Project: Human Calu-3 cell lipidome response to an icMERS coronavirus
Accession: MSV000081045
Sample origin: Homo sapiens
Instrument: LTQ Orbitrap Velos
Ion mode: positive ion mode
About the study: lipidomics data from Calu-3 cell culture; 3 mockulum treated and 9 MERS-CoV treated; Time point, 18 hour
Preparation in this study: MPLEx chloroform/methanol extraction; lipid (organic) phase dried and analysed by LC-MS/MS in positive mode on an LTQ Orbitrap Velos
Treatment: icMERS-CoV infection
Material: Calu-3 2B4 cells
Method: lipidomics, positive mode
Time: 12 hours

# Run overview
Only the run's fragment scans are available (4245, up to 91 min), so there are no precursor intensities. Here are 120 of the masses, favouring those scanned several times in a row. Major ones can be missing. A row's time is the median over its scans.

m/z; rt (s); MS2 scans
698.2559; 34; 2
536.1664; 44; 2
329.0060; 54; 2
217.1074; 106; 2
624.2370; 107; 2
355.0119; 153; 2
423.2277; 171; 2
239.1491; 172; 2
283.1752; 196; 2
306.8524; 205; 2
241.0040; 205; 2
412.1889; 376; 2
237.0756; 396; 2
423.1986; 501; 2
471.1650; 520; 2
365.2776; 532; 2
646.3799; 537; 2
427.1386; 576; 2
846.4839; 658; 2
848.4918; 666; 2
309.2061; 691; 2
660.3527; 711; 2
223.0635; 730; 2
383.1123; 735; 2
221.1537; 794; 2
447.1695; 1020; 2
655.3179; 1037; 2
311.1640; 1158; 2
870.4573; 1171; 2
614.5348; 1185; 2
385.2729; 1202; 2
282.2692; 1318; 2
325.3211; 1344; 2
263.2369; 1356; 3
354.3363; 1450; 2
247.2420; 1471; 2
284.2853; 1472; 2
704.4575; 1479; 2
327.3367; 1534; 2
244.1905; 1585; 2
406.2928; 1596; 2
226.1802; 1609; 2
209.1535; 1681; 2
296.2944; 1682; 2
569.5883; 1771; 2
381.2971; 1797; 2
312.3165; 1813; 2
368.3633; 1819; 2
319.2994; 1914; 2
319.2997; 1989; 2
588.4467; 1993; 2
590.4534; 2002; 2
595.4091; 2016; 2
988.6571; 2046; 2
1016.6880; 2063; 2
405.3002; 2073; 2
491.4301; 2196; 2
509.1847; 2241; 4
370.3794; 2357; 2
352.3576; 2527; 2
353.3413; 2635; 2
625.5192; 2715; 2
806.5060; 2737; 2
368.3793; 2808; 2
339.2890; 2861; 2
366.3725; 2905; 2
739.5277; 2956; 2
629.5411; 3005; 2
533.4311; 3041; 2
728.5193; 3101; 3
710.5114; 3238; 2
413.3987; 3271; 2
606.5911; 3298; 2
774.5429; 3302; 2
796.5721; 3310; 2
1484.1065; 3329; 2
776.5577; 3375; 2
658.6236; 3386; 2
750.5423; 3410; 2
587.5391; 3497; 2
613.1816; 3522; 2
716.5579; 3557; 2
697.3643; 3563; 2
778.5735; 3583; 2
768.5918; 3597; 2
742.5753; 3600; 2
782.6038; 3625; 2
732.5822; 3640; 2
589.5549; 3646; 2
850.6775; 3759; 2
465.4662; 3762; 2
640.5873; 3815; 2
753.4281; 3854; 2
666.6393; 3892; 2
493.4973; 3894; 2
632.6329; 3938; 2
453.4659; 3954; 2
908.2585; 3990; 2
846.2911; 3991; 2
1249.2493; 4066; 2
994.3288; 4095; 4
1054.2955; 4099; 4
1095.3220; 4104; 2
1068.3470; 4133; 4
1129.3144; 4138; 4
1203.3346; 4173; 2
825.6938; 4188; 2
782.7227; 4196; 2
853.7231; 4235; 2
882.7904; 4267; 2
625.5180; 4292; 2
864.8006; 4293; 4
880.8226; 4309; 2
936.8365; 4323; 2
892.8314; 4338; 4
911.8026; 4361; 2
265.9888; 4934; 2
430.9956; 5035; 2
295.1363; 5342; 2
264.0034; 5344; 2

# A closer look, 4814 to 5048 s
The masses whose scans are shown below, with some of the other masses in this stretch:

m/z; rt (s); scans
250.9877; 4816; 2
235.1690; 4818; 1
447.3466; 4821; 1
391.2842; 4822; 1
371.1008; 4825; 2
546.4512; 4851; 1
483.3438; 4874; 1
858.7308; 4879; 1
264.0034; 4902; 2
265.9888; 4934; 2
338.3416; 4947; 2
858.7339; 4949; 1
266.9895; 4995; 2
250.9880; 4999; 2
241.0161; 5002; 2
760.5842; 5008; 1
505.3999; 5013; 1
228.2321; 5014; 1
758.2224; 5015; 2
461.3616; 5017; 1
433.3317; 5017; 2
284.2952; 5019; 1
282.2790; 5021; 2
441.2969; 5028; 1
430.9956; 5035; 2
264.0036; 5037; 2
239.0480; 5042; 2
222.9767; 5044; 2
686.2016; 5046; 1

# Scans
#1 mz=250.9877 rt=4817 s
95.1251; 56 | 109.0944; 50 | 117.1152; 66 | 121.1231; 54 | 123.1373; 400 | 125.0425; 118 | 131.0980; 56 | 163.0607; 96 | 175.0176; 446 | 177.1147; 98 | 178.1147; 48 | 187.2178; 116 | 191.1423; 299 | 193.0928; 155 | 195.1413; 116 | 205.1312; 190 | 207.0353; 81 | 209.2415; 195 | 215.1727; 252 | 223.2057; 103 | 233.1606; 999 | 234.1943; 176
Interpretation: Likely inorganic or metal-containing ion. A better scan would help confirm this. Estimated probability 0.78.

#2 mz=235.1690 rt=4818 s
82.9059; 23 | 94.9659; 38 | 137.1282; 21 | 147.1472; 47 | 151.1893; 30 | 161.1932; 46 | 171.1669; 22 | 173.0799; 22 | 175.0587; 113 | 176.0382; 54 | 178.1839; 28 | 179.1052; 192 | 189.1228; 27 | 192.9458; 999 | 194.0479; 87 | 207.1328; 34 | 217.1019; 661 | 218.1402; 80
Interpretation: Best ion formula, uncertain: C15H23O2+. A better scan would help confirm this. Much of the strong signal is not assigned to this ion.

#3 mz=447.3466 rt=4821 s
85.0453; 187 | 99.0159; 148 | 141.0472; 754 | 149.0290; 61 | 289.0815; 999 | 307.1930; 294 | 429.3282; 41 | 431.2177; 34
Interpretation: Best ion formula, uncertain: C28H47O4+. A better scan would help confirm this. Much of the strong signal is not assigned to this ion.

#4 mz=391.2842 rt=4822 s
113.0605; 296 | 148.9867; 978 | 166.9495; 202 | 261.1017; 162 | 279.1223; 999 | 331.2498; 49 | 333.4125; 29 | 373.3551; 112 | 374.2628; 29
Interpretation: Ion formula C24H39O4+; adduct and structure open. A better scan would help confirm this. Much of the strong signal is not assigned to this ion.

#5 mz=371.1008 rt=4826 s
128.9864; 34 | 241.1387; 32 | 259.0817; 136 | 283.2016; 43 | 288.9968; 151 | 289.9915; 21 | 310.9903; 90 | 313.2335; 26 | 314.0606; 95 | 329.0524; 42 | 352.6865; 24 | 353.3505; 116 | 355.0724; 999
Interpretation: Likely siloxane background ion. A better scan would help confirm this. Estimated probability 0.93.

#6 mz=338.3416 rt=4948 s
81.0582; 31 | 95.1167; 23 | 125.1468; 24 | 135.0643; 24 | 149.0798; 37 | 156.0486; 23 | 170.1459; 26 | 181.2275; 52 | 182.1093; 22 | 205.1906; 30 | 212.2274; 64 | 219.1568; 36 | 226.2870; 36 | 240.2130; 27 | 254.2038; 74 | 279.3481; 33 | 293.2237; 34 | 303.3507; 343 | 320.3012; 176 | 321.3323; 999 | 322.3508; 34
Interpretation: Ion formula C22H44NO+; adduct and structure open. A better scan would help confirm this. Much of the strong signal is not assigned to this ion.

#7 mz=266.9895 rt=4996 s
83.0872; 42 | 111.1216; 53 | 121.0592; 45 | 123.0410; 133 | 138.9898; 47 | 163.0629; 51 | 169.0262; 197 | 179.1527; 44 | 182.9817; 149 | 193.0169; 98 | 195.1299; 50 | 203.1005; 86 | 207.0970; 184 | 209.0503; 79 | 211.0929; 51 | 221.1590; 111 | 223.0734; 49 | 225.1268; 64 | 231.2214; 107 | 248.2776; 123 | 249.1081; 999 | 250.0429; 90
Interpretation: Likely inorganic or metal-containing ion. A better scan would help confirm this. Estimated probability 0.78.

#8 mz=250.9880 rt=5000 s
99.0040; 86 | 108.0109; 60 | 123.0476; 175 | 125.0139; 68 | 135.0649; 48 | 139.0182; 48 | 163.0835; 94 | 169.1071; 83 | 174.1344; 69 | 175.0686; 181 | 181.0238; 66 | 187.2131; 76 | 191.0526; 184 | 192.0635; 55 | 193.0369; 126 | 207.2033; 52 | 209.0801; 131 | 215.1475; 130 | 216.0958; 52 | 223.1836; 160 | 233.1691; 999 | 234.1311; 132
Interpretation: Likely inorganic or metal-containing ion. A better scan would help confirm this. Estimated probability 0.78.

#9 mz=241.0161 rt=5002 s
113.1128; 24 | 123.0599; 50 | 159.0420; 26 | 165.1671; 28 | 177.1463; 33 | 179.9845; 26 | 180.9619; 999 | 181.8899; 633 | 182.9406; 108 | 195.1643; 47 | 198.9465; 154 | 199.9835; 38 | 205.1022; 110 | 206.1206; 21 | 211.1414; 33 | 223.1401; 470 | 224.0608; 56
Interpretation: Likely inorganic or metal-containing ion. A better scan would help confirm this. Estimated probability 0.78.

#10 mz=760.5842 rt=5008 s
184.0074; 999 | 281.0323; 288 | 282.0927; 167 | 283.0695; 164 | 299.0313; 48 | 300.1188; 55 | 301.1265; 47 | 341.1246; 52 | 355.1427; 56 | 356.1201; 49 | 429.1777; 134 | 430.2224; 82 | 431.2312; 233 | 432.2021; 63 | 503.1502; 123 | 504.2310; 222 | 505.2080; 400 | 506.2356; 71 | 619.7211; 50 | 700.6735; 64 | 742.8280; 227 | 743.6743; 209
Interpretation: Best ion formula, uncertain: C42H83NO8P+.

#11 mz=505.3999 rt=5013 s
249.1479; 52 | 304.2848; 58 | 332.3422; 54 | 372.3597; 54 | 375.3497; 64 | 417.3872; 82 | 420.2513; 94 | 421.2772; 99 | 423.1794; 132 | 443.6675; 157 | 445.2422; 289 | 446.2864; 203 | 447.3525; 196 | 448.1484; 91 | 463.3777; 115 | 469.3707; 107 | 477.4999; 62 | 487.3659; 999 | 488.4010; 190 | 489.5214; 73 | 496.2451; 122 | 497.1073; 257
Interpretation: Ion formula C30H53N2O4+; adduct and structure open. A better scan would help confirm this.

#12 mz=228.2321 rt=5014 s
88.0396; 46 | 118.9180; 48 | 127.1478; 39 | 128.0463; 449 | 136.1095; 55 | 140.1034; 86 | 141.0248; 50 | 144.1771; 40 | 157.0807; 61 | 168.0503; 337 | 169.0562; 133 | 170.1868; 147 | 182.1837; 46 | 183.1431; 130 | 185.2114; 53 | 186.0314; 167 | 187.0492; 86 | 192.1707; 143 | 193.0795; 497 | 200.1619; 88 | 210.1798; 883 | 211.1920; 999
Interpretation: Best ion formula, uncertain: C14H30NO+.

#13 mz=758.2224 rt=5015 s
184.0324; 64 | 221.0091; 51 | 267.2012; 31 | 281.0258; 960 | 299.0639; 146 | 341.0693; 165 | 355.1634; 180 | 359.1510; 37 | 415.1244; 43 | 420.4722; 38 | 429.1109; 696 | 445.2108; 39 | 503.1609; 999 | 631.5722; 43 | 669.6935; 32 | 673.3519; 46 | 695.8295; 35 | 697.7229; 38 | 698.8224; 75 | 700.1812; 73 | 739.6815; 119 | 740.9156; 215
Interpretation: Likely siloxane background ion. A better scan would help confirm this. Estimated probability 0.93.

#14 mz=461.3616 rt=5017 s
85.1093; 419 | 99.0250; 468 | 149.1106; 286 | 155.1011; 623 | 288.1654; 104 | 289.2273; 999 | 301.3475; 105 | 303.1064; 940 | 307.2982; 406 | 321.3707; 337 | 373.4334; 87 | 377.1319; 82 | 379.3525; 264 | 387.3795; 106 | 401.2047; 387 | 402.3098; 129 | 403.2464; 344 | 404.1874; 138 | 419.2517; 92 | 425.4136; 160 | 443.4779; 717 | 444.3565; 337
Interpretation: Best ion formula, uncertain: C29H49O4+. A better scan would help confirm this. Much of the strong signal is not assigned to this ion.

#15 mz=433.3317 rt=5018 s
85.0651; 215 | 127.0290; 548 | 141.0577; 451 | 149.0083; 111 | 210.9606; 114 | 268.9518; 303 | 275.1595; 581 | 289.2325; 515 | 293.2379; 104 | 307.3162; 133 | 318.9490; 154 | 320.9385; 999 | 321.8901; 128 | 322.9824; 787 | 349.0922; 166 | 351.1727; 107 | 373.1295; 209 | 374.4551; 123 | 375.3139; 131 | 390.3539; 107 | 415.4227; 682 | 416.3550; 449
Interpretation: Best ion formula, uncertain: C27H45O4+. A better scan would help confirm this. Much of the strong signal is not assigned to this ion.

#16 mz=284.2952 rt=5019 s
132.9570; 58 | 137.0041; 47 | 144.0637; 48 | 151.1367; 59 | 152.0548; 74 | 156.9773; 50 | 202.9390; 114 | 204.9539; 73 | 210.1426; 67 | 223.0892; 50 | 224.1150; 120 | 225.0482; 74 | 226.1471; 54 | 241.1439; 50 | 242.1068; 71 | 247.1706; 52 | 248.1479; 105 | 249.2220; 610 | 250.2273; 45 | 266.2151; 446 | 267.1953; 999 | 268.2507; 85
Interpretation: Best ion formula, uncertain: C18H38NO+. A better scan would help confirm this.

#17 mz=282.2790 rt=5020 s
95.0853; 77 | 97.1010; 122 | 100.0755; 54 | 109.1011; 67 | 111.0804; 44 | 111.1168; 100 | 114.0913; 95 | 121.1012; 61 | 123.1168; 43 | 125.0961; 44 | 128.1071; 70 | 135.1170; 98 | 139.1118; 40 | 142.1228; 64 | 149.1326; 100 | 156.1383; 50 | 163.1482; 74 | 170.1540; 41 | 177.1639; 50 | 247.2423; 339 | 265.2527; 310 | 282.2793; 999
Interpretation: Tentatively the lipid FA 18:1 amide (C18H35NO, [M+H]+). Estimated probability 0.61.
Peak formulas, by exact mass:
  m/z 95.0853 C7H11+
  m/z 97.1010 C7H13+
  m/z 100.0755 C5H10NO+
  m/z 109.1011 C8H13+
  m/z 111.0804 C7H11O+
  m/z 111.1168 C8H15+
  m/z 114.0913 C6H12NO+
  m/z 121.1012 C9H13+
  m/z 123.1168 C9H15+
  m/z 125.0961 C8H13O+
  m/z 128.1071 C7H14NO+
  m/z 135.1170 C10H15+
  m/z 139.1118 C9H15O+
  m/z 142.1228 C8H16NO+
  m/z 149.1326 C11H17+
  m/z 156.1383 C9H18NO+
  m/z 170.1540 C10H20NO+
  m/z 247.2423 C18H31+ loss of H2O + NH3
  m/z 265.2527 C18H33O+ loss of NH3
  m/z 282.2793 C18H36NO+ (precursor)

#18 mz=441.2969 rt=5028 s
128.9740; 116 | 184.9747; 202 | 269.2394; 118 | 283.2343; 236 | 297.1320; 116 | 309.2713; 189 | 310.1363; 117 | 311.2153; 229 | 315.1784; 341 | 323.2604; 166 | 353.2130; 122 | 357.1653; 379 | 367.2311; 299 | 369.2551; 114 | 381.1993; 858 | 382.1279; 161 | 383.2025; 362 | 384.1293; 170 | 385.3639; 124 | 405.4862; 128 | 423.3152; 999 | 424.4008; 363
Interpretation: Best ion formula, uncertain: C26H42NaO4+. Another ion of the same compound would help confirm this.

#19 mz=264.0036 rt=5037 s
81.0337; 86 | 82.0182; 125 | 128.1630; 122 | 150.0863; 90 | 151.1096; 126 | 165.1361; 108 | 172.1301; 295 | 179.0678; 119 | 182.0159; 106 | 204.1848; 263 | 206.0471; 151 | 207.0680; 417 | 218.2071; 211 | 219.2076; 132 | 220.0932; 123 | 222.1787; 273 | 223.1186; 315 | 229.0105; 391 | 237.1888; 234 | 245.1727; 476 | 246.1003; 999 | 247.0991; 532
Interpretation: Best ion formula, uncertain: C4H12NO8P2+. Much of the strong signal is not assigned to this ion.

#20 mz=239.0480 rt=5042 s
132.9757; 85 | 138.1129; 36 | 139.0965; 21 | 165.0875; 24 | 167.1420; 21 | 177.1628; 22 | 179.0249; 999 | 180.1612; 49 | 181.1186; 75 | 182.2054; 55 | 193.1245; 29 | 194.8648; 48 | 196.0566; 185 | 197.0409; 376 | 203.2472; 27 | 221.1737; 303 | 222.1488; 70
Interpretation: Likely inorganic or metal-containing ion. A better scan would help confirm this. Estimated probability 0.75.

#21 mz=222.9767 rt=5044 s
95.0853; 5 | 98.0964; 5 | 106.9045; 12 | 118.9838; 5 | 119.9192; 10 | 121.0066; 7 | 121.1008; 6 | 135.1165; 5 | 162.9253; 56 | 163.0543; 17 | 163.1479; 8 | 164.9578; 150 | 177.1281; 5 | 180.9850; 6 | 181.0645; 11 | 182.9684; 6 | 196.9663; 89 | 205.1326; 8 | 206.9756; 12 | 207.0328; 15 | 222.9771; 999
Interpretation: Likely inorganic or metal-containing ion. Estimated probability 0.80.

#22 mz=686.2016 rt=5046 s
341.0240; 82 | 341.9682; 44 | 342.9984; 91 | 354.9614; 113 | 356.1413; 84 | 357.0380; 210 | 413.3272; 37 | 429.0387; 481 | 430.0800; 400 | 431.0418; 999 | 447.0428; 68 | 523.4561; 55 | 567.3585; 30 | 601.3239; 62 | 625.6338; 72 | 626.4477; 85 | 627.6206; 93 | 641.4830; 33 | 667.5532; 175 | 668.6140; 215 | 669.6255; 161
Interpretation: Likely siloxane background ion. A better scan would help confirm this. Estimated probability 0.93.

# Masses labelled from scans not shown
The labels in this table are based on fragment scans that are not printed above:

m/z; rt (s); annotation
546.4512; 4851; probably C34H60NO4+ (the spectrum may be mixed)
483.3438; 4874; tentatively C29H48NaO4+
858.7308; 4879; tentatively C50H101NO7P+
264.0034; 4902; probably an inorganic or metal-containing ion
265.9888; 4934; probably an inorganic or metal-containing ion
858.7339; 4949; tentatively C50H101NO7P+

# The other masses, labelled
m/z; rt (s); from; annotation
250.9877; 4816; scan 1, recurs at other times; probably an inorganic or metal-containing ion (perhaps background, or a peak's tail)
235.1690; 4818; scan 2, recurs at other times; tentatively C15H23O2+ (the spectrum may be mixed) (perhaps background, or a peak's tail)
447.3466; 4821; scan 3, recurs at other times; tentatively C28H47O4+ (the spectrum may be mixed) (perhaps background, or a peak's tail)
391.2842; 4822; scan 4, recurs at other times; probably C24H39O4+ (the spectrum may be mixed) (perhaps background, or a peak's tail)
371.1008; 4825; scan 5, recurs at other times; probably a siloxane background ion (perhaps background, or a peak's tail)
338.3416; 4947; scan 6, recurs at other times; probably C22H44NO+ (the spectrum may be mixed) (perhaps background, or a peak's tail)
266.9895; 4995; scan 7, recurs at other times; probably an inorganic or metal-containing ion (perhaps background, or a peak's tail)
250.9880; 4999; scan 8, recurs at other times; probably an inorganic or metal-containing ion (perhaps background, or a peak's tail)
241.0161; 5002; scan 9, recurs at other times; probably an inorganic or metal-containing ion (perhaps background, or a peak's tail)
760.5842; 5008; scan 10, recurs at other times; tentatively C42H83NO8P+ (perhaps background, or a peak's tail)
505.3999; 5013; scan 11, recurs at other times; probably C30H53N2O4+ (perhaps background, or a peak's tail)
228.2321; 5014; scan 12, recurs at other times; tentatively C14H30NO+ (perhaps background, or a peak's tail)
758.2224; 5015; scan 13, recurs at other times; probably a siloxane background ion (perhaps background, or a peak's tail)
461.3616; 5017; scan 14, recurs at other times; tentatively C29H49O4+ (the spectrum may be mixed) (perhaps background, or a peak's tail)
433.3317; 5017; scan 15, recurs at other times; tentatively C27H45O4+ (the spectrum may be mixed) (perhaps background, or a peak's tail)
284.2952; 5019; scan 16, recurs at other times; tentatively C18H38NO+ (perhaps background, or a peak's tail)
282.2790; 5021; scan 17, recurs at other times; tentatively FA 18:1 amide, C18H35NO [M+H]+, usually a lab contaminant (perhaps background, or a peak's tail)
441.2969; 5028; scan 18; tentatively C26H42NaO4+
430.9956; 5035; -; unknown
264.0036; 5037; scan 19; tentatively C4H12NO8P2+ (the spectrum may be mixed)
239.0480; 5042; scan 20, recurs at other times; probably an inorganic or metal-containing ion (perhaps background, or a peak's tail)
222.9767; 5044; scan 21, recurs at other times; probably an inorganic or metal-containing ion (perhaps background, or a peak's tail)
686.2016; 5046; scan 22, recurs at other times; probably a siloxane background ion (perhaps background, or a peak's tail)